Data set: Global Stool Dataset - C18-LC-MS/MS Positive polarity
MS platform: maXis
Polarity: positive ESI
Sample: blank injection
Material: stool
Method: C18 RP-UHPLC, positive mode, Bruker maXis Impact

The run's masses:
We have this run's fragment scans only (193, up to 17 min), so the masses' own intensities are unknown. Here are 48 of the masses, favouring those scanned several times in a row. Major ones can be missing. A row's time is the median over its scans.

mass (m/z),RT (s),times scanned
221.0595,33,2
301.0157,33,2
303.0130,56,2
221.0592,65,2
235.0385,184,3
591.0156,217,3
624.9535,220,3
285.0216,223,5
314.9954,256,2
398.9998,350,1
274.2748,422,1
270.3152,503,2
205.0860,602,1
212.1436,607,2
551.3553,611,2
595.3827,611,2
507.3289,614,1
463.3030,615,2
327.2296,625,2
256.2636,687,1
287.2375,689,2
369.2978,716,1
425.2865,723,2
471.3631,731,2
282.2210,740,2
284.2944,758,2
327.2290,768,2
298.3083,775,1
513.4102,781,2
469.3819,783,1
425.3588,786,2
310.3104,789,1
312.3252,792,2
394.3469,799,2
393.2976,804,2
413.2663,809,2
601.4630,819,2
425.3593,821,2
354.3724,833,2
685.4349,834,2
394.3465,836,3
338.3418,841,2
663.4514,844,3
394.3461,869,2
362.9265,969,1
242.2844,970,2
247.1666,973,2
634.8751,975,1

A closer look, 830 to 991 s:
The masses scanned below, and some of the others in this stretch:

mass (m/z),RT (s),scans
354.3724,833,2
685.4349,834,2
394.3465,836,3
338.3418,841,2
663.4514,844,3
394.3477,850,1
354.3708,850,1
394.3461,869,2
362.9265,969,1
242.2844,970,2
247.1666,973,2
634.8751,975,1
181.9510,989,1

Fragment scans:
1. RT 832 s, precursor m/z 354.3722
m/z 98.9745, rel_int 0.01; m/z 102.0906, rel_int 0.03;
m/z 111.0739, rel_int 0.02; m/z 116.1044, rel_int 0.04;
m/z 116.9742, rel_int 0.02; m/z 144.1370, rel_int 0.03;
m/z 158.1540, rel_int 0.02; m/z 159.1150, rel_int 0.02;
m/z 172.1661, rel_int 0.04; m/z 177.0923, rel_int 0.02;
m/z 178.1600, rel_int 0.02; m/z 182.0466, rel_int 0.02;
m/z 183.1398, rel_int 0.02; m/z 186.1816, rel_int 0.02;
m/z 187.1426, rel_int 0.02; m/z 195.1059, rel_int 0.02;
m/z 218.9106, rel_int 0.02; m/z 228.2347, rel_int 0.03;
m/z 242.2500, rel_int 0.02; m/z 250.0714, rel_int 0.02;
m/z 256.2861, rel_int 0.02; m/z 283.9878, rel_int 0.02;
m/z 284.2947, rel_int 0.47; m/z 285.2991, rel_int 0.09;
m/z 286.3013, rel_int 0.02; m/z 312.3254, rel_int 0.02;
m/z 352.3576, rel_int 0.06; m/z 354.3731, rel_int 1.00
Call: C23H48NO+; most likely C23H47NO as [M+H]+. No structure assigned. Estimated probability 0.91. Likely class: Fatty Acyls.
Annotated peaks: 102.0906 = C5H12NO+ | 144.1370 = C8H18NO+ | 158.1540 = C9H20NO+ loss of C14H28 | 284.2947 = C18H38NO+ loss of C5H10 | 312.3254 = C20H42NO+ loss of C3H6 | 354.3731 = C23H48NO+ (precursor)
Ranked candidates for C23H47NO [M+H]+: amylamine-C18:0, CCCCCCCCCCCCCCCCCC(=O)NCCCCC (19%) | N-(3-methylbutyl)octadecanamide, CCCCCCCCCCCCCCCCCC(=O)NCCC(C)C (13%) | something else (68%)

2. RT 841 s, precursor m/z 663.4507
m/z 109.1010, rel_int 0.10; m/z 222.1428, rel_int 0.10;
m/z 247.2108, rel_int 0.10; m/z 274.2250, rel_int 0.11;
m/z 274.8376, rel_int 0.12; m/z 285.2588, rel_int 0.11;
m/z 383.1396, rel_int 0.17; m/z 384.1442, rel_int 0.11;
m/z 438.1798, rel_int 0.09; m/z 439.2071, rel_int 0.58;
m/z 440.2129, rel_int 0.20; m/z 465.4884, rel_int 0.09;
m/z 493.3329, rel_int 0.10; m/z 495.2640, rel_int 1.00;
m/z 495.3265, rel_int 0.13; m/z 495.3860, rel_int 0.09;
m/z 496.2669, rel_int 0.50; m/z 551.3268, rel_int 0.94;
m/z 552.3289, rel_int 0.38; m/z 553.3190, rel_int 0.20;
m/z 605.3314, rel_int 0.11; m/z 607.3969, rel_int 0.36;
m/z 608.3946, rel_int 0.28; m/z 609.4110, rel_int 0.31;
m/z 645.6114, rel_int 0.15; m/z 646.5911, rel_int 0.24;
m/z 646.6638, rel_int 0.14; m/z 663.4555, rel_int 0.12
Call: Tentatively Tris(2,4-di-tert-butylphenyl)phosphate, CC(C)(C)c1ccc(OP(=O)(Oc2ccc(C(C)(C)C)cc2C(C)(C)C)Oc2ccc(C(C)(C)C)cc2C(C)(C)C)c(C(C)(C)C)c1 or a related isomer (C42H63O4P, [M+H]+).

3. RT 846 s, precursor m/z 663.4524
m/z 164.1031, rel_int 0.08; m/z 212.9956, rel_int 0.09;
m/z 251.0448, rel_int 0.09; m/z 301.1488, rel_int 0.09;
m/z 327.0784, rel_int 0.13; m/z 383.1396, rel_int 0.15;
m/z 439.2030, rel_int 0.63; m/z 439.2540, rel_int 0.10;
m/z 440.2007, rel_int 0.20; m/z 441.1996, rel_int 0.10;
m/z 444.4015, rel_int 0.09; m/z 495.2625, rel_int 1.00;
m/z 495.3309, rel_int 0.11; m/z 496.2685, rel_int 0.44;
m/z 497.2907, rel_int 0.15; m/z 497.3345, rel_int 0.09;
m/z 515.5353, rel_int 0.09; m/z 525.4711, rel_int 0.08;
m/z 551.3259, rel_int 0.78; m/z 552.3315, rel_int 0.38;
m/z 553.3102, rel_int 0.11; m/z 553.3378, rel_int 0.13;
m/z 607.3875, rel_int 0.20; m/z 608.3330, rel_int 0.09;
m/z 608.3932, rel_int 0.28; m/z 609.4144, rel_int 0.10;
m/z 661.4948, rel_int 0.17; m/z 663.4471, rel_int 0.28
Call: Tentative: Tris(2,4-di-tert-butylphenyl)phosphate (C42H63O4P, [M+H]+), CC(C)(C)c1ccc(OP(=O)(Oc2ccc(C(C)(C)C)cc2C(C)(C)C)Oc2ccc(C(C)(C)C)cc2C(C)(C)C)c(C(C)(C)C)c1, or a close isomer.
Annotated peaks: 383.1396 = C22H24O4P+ | 439.2030 = C26H32O4P+ | 495.2625 = C30H40O4P+ loss of C12H24 | 551.3259 = C34H48O4P+ loss of C8H16 | 607.3875 = C38H56O4P+ loss of C4H8 | 663.4471 = C42H64O4P+ (precursor)

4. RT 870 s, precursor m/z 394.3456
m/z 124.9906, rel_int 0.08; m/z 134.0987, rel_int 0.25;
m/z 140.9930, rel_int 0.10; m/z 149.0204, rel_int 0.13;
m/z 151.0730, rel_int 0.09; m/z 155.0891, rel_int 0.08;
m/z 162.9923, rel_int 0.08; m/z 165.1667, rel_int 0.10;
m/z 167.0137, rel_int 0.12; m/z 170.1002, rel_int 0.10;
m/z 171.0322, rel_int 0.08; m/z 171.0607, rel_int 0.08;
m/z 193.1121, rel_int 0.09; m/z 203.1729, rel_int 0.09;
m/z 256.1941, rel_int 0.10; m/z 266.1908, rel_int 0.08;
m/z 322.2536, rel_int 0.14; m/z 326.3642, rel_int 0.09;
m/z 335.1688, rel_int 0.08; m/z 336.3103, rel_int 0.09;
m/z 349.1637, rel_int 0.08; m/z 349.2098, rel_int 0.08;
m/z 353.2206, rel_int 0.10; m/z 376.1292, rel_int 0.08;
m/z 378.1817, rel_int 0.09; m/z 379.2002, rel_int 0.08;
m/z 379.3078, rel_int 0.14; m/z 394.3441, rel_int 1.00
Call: Ion formula probably C28H44N+. The call may need more than this one scan.

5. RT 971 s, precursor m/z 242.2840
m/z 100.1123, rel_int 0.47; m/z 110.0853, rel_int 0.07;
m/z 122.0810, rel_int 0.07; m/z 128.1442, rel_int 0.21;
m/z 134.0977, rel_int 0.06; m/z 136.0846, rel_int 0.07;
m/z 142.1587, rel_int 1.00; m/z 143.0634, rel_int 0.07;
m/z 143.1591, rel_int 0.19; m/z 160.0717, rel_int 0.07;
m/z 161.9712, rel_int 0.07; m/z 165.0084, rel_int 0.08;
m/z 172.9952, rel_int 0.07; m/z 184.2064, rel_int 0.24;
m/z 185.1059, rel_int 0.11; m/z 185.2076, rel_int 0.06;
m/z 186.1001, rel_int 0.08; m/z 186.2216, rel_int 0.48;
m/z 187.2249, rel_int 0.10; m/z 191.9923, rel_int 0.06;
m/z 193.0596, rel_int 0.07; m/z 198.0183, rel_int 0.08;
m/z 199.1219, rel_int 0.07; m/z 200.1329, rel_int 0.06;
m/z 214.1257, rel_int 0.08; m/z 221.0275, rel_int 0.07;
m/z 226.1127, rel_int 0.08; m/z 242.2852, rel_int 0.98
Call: Tentatively Tetrabutylammonium, CCCC[N+](CCCC)(CCCC)CCCC (C16H36N, [M]+). Estimated probability 0.54. Likely class: Organonitrogen compounds. This scan alone may not settle the call.
Annotated peaks: 100.1123 = C6H14N+ loss of C10H22 | 128.1442 = C8H18N+ loss of C8H18 | 142.1587 = C9H20N+ loss of C7H16 | 184.2064 = C12H26N+ loss of C4H10 | 186.2216 = C12H28N+ loss of C4H8 | 242.2852 = C16H36N+ (precursor)
Ranked candidates for C16H36N [M]+: Tetrabutylammonium, CCCC[N+](CCCC)(CCCC)CCCC (54%) | dibutyl-ethyl-hexylazanium, CCCCCC[N+](CC)(CCCC)CCCC (7%) | tributyl(2-methylpropyl)azanium, CCCC[N+](CCCC)(CCCC)CC(C)C (3%) | something else (36%)

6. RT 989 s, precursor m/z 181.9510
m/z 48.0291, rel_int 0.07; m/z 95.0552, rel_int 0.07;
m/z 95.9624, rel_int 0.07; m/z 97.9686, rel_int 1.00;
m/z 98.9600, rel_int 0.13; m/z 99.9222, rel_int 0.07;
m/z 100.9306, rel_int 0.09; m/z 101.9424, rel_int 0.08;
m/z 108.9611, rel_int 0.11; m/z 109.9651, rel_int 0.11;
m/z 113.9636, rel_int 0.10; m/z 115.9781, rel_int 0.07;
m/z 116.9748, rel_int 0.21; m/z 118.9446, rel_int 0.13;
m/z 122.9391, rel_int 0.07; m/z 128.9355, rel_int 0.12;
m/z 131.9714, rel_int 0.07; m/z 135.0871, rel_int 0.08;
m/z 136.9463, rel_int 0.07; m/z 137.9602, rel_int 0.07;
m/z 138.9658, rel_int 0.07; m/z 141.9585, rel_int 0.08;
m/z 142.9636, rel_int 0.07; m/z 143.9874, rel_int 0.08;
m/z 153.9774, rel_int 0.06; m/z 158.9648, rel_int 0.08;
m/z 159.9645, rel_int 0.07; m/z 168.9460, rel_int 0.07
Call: Likely inorganic or metal-containing ion. This scan alone may not settle the call. Estimated probability 0.78.

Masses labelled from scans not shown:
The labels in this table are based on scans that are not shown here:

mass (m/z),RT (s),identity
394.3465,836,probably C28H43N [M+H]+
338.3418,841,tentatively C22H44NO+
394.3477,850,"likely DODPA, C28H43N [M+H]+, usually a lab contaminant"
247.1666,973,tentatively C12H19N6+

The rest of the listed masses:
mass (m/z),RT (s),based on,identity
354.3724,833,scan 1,probably C23H47NO [M+H]+
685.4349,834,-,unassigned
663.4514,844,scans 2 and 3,"tentatively Tris(2,4-di-tert-butylphenyl)phosphate or an isomer, C42H63O4P [M+H]+, usually a lab contaminant"
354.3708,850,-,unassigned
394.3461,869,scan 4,tentatively C28H44N+
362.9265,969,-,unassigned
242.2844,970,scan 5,"tentatively Tetrabutylammonium, C16H36N [M]+, usually a lab contaminant"
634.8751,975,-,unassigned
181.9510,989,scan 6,probably an inorganic or metal-containing ion